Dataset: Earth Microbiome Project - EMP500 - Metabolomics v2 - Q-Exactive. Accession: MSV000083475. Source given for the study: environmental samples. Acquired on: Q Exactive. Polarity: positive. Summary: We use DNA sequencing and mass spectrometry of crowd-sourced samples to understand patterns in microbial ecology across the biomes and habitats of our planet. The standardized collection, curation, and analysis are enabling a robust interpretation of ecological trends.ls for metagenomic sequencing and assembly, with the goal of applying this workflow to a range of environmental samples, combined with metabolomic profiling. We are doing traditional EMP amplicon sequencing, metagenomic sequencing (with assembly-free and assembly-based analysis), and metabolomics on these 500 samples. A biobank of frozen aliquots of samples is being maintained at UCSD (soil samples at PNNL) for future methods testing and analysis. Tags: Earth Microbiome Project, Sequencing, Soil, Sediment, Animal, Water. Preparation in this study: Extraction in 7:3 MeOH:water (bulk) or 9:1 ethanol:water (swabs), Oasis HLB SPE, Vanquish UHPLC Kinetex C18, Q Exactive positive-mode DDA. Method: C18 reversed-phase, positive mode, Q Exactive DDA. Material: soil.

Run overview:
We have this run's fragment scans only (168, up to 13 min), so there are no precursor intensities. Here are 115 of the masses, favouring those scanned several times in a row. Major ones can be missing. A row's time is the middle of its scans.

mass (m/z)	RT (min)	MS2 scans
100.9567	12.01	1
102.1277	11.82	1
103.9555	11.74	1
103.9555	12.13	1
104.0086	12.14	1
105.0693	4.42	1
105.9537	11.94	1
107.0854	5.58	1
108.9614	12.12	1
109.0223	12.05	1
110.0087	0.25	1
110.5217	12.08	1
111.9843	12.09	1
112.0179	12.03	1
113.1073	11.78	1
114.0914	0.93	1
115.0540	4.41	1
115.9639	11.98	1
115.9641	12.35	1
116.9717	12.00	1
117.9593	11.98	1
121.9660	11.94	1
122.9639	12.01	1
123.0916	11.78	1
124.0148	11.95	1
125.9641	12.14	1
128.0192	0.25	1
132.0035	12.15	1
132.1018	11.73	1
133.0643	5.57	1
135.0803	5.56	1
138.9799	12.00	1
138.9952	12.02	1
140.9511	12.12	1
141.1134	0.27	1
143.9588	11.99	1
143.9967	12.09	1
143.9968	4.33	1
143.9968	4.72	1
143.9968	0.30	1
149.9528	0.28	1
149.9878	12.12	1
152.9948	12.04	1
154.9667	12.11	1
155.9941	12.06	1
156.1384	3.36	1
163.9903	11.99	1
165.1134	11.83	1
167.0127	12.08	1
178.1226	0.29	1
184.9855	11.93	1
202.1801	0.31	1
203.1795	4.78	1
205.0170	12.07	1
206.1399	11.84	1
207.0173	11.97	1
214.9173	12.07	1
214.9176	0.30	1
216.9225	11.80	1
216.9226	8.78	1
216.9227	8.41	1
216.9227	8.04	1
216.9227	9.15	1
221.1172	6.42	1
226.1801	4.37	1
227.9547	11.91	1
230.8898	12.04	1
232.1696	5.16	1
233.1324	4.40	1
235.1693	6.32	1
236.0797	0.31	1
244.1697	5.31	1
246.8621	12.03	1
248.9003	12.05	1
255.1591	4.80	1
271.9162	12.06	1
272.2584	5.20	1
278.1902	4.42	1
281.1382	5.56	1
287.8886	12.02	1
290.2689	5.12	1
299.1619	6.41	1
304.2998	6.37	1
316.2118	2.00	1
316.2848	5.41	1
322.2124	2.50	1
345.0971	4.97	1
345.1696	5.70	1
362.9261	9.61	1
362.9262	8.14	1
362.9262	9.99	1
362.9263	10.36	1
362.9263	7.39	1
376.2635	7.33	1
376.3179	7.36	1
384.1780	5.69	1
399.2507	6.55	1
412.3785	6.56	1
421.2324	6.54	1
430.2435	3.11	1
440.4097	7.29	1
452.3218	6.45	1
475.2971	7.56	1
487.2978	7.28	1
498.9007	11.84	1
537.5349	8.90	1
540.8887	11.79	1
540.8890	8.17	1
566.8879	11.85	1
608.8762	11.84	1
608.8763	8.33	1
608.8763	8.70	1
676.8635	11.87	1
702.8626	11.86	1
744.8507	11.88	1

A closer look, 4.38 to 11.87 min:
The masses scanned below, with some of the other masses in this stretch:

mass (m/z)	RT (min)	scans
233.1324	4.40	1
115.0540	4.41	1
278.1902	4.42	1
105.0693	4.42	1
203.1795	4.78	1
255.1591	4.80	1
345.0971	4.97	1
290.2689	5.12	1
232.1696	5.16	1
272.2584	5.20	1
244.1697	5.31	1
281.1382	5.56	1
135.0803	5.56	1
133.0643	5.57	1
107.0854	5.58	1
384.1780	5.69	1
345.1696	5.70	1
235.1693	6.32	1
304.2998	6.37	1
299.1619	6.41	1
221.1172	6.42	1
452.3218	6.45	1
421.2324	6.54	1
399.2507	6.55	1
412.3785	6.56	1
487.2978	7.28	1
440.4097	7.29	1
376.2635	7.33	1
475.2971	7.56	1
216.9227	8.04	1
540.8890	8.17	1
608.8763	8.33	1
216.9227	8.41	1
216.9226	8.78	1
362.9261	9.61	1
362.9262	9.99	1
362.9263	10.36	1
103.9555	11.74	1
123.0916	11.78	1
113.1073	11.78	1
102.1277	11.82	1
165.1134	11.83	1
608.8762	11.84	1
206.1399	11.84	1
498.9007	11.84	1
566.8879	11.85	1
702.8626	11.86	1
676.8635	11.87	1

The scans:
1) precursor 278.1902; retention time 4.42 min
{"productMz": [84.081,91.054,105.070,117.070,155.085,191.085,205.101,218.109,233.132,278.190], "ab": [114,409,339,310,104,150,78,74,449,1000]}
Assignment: C20H23N, seen as [M+H]+. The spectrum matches Amitriptyline, CN(C)CCC=C1c2ccccc2CCc2ccccc21 (MSI level 2).
Annotated peaks:
- 84.081 C5H10N+
- 91.054 C7H7+ benzyl/tropylium
- 105.070 C8H9+
- 117.070 C9H9+
- 155.085 C12H11+
- 191.085 C15H11+ (C5H13N lost)
- 205.101 C16H13+ (*C=C1c2ccccc2CCc2ccccc21)
- 218.109 C17H14+•
- 233.132 C18H17+ (C2H7N lost)
- 278.190 C20H24N+ precursor

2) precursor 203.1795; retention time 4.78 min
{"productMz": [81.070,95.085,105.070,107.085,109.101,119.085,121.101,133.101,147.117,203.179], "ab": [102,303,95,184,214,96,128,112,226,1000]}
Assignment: The ion is C15H23+.
Annotated peaks:
- 81.070 C6H9+
- 95.085 C7H11+
- 105.070 C8H9+ (C7H14 lost)
- 107.085 C8H11+ (C7H12 lost)
- 109.101 C8H13+ (C7H10 lost)
- 119.085 C9H11+ (C6H12 lost)
- 121.101 C9H13+ (C6H10 lost)
- 133.101 C10H13+ (C5H10 lost)
- 147.117 C11H15+ (C4H8 lost)
- 203.179 C15H23+ precursor

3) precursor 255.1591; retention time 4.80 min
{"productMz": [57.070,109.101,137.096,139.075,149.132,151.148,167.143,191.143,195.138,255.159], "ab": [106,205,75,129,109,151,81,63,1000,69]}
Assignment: Likely formula C14H22O4 ([M+H]+, ion C14H23O4+).
Annotated peaks:
- 57.070 C4H9+
- 109.101 C8H13+
- 137.096 C9H13O+
- 139.075 C8H11O2+
- 149.132 C11H17+
- 151.148 C11H19+
- 167.143 C11H19O+ (C3H4O3 lost)
- 191.143 C13H19O+ (CH2O2 + H2O lost)
- 195.138 C12H19O2+ (C2H4O2 lost)
- 255.159 C14H23O4+ precursor

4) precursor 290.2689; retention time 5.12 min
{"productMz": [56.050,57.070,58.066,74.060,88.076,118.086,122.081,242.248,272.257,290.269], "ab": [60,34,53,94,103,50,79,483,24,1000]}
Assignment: Likely formula C16H35NO3 ([M+H]+, ion C16H36NO3+). Likely class: Organonitrogen compounds.
Annotated peaks:
- 56.050 C3H6N+
- 57.070 C4H9+
- 58.066 C3H8N+
- 74.060 C3H8NO+
- 88.076 C4H10NO+
- 118.086 C5H12NO2+
- 122.081 C4H12NO3+
- 242.248 C15H32NO+ (CH4O2 lost)
- 272.257 C16H34NO2+ (H2O lost)
- 290.269 C16H36NO3+ precursor
Structure candidates for C16H35NO3 [M+H]+, most likely first:
- 0.49 N,N-bis(2-hydroxyethyl)dodecan-1-amine oxide, CCCCCCCCCCCC[N+]([O-])(CCO)CCO
- 0.51 not listed

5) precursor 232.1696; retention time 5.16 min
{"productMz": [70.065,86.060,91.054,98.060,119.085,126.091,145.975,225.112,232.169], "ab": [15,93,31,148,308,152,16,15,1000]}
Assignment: The ion is C15H22NO+.
Annotated peaks:
- 70.065 C4H8N+
- 86.060 C4H8NO+
- 91.054 C7H7+
- 98.060 C5H8NO+
- 119.085 C9H11+
- 126.091 C7H12NO+
- 232.169 C15H22NO+ precursor

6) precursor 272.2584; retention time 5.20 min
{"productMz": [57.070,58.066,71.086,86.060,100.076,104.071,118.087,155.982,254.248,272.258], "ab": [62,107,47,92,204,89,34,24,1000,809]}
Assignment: Likely formula C16H33NO2 ([M+H]+, ion C16H34NO2+).
Annotated peaks:
- 57.070 C4H9+
- 58.066 C3H8N+
- 71.086 C5H11+
- 86.060 C4H8NO+
- 100.076 C5H10NO+
- 104.071 C4H10NO2+
- 254.248 C16H32NO+ (H2O lost)
- 272.258 C16H34NO2+ precursor
Structure candidates for C16H33NO2 [M+H]+, most likely first:
- 0.11 CCCCCCCCCCCCN1CCOC(O)C1 (in silico)
- 0.89 not listed

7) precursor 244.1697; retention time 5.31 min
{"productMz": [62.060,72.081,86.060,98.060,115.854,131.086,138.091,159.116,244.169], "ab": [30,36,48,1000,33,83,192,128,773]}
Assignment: Ion formula probably C16H22NO+.
Annotated peaks:
- 86.060 C4H8NO+
- 98.060 C5H8NO+
- 131.086 C10H11+
- 138.091 C8H12NO+
- 159.116 C12H15+ (C4H7NO lost)
- 244.169 C16H22NO+ precursor

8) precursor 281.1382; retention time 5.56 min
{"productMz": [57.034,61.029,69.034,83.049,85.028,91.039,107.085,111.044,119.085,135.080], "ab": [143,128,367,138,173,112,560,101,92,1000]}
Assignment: The ion is C15H21O5+.
Annotated peaks:
- 57.034 C3H5O+
- 61.029 C2H5O2+
- 69.034 C4H5O+
- 83.049 C5H7O+
- 85.028 C4H5O2+
- 91.039 C3H7O3+
- 107.085 C8H11+
- 111.044 C6H7O2+
- 119.085 C9H11+
- 135.080 C9H11O+
Structure candidates for C15H22O6 [M+H-H2O]+, most likely first:
- 0.27 Cc1ccc(C2OC(CO)C(O)C(C(O)CO)O2)cc1C
- 0.09 Cc1ccc(C2OCC(O)C(C(O)C(O)CO)O2)cc1C
- 0.07 Cc1ccc(C2OCC(O)C(C(O)C(O)CO)O2)c(C)c1
- 0.57 not listed

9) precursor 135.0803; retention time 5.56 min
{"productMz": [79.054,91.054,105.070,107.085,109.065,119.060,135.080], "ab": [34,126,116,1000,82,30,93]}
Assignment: The ion is C9H11O+. Likely class: Benzene and substituted derivatives.
Annotated peaks:
- 91.054 C7H7+ (C2H4O lost)
- 105.070 C8H9+ (CH2O lost)
- 107.085 C8H11+ (CO lost)
- 109.065 C7H9O+ (C2H2 lost)
- 135.080 C9H11O+ precursor

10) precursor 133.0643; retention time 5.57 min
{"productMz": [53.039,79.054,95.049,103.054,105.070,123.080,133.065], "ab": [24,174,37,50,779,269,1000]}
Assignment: The ion is C9H9O+. Likely class: Benzene and substituted derivatives.
Annotated peaks:
- 79.054 C6H7+ (C3H2O lost)
- 95.049 C6H7O+ (C3H2 lost)
- 103.054 C8H7+ (CH2O lost)
- 105.070 C8H9+ (CO lost)
- 133.065 C9H9O+ precursor

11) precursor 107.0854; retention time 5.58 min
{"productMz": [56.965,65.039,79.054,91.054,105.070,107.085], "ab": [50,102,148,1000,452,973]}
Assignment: The ion is C8H11+.
Annotated peaks:
- 65.039 C5H5+ (C3H6 lost)
- 79.054 C6H7+ (C2H4 lost)
- 91.054 C7H7+ (CH4 lost)
- 107.085 C8H11+ precursor

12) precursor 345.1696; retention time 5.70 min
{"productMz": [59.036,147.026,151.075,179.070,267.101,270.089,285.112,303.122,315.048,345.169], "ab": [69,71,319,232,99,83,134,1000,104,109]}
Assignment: The ion is C20H25O5+.
Annotated peaks:
- 151.075 C9H11O2+
- 179.070 C10H11O3+
- 267.101 C17H15O3+
- 285.112 C17H17O4+ (C3H8O lost)
- 303.122 C17H19O5+ (C3H6 lost)
- 345.169 C20H25O5+ precursor

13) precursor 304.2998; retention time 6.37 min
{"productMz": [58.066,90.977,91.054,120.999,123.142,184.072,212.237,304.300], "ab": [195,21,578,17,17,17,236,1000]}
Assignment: The ion is C21H38N+. Likely class: Benzene and substituted derivatives.
Annotated peaks:
- 58.066 C3H8N+
- 91.054 C7H7+
- 212.237 C14H30N+ (C7H8 lost)
- 304.300 C21H38N+ precursor

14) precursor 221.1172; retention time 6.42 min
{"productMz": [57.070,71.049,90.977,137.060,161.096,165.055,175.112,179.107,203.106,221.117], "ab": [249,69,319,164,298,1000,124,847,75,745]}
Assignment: The ion is C13H17O3+.
Annotated peaks:
- 57.070 C4H9+
- 71.049 C4H7O+
- 137.060 C8H9O2+ (C5H8O lost)
- 161.096 C11H13O+ (C2H4O2 lost)
- 165.055 C9H9O3+ (C4H8 lost)
- 175.112 C12H15O+ (CH2O2 lost)
- 179.107 C11H15O2+ (C2H2O lost)
- 203.106 C13H15O2+ (H2O lost)
- 221.117 C13H17O3+ precursor

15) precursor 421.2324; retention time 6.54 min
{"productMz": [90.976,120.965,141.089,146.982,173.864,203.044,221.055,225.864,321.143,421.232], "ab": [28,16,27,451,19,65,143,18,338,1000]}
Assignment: Likely formula C18H39O7P ([M+Na]+, ion C18H39NaO7P+). Likely class: Organic phosphoric acids and derivatives.
Annotated peaks:
- 141.089 C6H14NaO2+
- 146.982 C2H5NaO4P+
- 203.044 C6H13NaO4P+
- 221.055 C6H15NaO5P+
- 321.143 C12H27NaO6P+
- 421.232 C18H39NaO7P+ precursor
Structure candidates for C18H39O7P [M+Na]+, most likely first:
- 0.17 Tri(butoxyethyl)phosphate, CCCCOCCOP(=O)(OCCOCCCC)OCCOCCCC
- 0.83 not listed

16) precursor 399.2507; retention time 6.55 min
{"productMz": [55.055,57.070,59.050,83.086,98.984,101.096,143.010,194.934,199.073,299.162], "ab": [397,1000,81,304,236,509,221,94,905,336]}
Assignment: Elutes with scan 15, and the two masses fit one molecule, C18H39O7P, as [M+Na]+ there and [M+H]+ here. That would make the ion C18H40O7P+.
Annotated peaks:
- 55.055 C4H7+
- 57.070 C4H9+
- 59.050 C3H7O+
- 83.086 C6H11+
- 98.984 H4O4P+
- 101.096 C6H13O+
- 143.010 C2H8O5P+
- 199.073 C6H16O5P+
- 299.162 C12H28O6P+

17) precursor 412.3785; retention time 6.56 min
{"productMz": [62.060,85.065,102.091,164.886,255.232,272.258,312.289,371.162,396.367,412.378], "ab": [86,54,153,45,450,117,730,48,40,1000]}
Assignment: Likely formula C25H49NO3 ([M+H]+, ion C25H50NO3+).
Annotated peaks:
- 62.060 C2H8NO+
- 85.065 C5H9O+
- 102.091 C5H12NO+
- 255.232 C16H31O2+
- 272.258 C16H34NO2+
- 312.289 C19H38NO2+
- 412.378 C25H50NO3+ precursor
Structure candidates for C25H49NO3 [M+H]+, most likely first:
- 0.18 CCCCCCCCCCCCCC(=O)OCCN1C(C)(C)CC(O)CC1(C)C (in silico)
- 0.82 not listed

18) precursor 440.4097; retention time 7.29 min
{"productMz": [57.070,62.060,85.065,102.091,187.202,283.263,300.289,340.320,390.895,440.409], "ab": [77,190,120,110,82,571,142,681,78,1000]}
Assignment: Likely formula C27H53NO3 ([M+H]+, ion C27H54NO3+). Likely class: Fatty Acyls.
Annotated peaks:
- 57.070 C4H9+
- 62.060 C2H8NO+
- 85.065 C5H9O+
- 102.091 C5H12NO+
- 283.263 C18H35O2+
- 300.289 C18H38NO2+
- 340.320 C21H42NO2+
- 440.409 C27H54NO3+ precursor
Structure candidates for C27H53NO3 [M+H]+, most likely first:
- 0.20 CCCCCCCCCCCCCCCC(=O)OCCN1C(C)(C)CC(O)CC1(C)C (in silico)
- 0.80 not listed

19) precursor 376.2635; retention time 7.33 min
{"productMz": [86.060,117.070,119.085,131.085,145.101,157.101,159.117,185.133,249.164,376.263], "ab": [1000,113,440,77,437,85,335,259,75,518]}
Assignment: Ion formula probably C26H34NO+.
Annotated peaks:
- 86.060 C4H8NO+
- 117.070 C9H9+
- 119.085 C9H11+
- 131.085 C10H11+
- 145.101 C11H13+
- 157.101 C12H13+
- 159.117 C12H15+
- 185.133 C14H17+
- 249.164 C19H21+
- 376.263 C26H34NO+ precursor

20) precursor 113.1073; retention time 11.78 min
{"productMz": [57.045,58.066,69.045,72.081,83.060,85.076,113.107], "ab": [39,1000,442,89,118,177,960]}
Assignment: Likely formula C6H12N2 ([M+H]+, ion C6H13N2+). Likely class: Organonitrogen compounds.
Annotated peaks:
- 58.066 C3H8N+ (C3H5N lost)
- 69.045 C3H5N2+ (C3H8 lost)
- 72.081 C4H10N+ (C2H3N lost)
- 83.060 C4H7N2+ (C2H6 lost)
- 85.076 C4H9N2+ (C2H4 lost)
- 113.107 C6H13N2+ precursor
Structure candidates for C6H13N2 [M]+, most likely first:
- 0.15 cyanomethyl-ethyl-dimethylazanium, CC[N+](C)(C)CC#N
- 0.85 not listed

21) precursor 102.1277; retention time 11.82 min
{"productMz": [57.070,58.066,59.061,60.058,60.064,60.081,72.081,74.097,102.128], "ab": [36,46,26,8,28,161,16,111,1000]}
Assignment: The ion is C6H16N+.
Annotated peaks:
- 57.070 C4H9+ (C2H7N lost)
- 58.066 C3H8N+ (C3H8 lost)
- 60.081 C3H10N+ (C3H6 lost)
- 72.081 C4H10N+ (C2H6 lost)
- 74.097 C4H12N+ (C2H4 lost)
- 102.128 C6H16N+ precursor

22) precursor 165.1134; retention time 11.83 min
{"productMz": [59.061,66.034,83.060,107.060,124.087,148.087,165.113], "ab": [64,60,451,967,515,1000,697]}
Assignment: The ion is C8H13N4+.
Annotated peaks:
- 59.061 C2H7N2+
- 66.034 C4H4N+ (C4H9N3 lost)
- 83.060 C4H7N2+ (C4H6N2 lost)
- 107.060 C6H7N2+ (C2H6N2 lost)
- 124.087 C6H10N3+ (C2H3N lost)
- 148.087 C8H10N3+ (NH3 lost)
- 165.113 C8H13N4+ precursor

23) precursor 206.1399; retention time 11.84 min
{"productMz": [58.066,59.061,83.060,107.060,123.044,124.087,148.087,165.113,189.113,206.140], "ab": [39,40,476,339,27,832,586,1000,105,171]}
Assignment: The ion is C10H16N5+.
Annotated peaks:
- 59.061 C2H7N2+
- 83.060 C4H7N2+
- 107.060 C6H7N2+ (C4H9N3 lost)
- 124.087 C6H10N3+ (C4H6N2 lost)
- 148.087 C8H10N3+ (C2H6N2 lost)
- 165.113 C8H13N4+ (C2H3N lost)
- 189.113 C10H13N4+ (NH3 lost)
- 206.140 C10H16N5+ precursor

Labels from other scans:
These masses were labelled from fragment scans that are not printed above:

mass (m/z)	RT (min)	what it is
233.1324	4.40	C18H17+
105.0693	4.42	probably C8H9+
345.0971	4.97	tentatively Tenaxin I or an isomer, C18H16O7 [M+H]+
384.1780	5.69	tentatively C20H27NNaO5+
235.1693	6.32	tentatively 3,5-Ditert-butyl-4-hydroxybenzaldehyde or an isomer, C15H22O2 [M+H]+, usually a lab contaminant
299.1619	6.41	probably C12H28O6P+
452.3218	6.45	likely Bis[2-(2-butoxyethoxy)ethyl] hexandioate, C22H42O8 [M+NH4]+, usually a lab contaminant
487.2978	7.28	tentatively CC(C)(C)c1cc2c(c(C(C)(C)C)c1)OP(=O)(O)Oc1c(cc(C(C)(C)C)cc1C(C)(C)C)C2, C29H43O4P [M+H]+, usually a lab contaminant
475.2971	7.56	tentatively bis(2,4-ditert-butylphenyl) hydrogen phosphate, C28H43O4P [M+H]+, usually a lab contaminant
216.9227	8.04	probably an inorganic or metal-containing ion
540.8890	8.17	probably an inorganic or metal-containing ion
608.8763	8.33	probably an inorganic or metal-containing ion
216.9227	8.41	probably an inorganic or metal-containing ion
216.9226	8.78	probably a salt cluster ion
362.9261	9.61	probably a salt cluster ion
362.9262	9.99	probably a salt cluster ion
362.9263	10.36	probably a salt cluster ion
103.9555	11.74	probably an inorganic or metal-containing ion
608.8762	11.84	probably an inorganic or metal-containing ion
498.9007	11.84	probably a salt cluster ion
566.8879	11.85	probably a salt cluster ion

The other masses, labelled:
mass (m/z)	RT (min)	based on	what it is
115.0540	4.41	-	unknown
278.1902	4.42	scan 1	putatively Amitriptyline, C20H23N [M+H]+
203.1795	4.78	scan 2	C15H23+
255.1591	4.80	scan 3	probably C14H22O4 [M+H]+
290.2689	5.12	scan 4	probably C16H35NO3 [M+H]+
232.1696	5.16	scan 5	C15H22NO+
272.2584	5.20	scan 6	probably C16H33NO2 [M+H]+
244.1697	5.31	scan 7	tentatively C16H22NO+
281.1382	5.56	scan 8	C15H21O5+
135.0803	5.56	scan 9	C9H11O+
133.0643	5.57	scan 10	C9H9O+
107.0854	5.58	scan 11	C8H11+
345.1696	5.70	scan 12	C20H25O5+
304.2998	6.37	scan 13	C21H38N+
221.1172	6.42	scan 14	C13H17O3+
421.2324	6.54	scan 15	probably C18H39O7P [M+Na]+
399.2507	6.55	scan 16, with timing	probably [M+H]+ of the molecule that gives 421.2324 (C18H39O7P)
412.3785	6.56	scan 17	probably C25H49NO3 [M+H]+
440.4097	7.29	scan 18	probably C27H53NO3 [M+H]+
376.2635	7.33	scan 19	tentatively C26H34NO+
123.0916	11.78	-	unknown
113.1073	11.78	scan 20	probably C6H12N2 [M+H]+
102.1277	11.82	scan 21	C6H16N+
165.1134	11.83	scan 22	C8H13N4+
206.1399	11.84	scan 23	C10H16N5+
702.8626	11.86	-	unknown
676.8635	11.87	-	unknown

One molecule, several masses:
- At 6.54 min, 2 masses probably come from one molecule, C18H39O7P: 421.2324 [M+Na]+ and 399.2507 [M+H]+.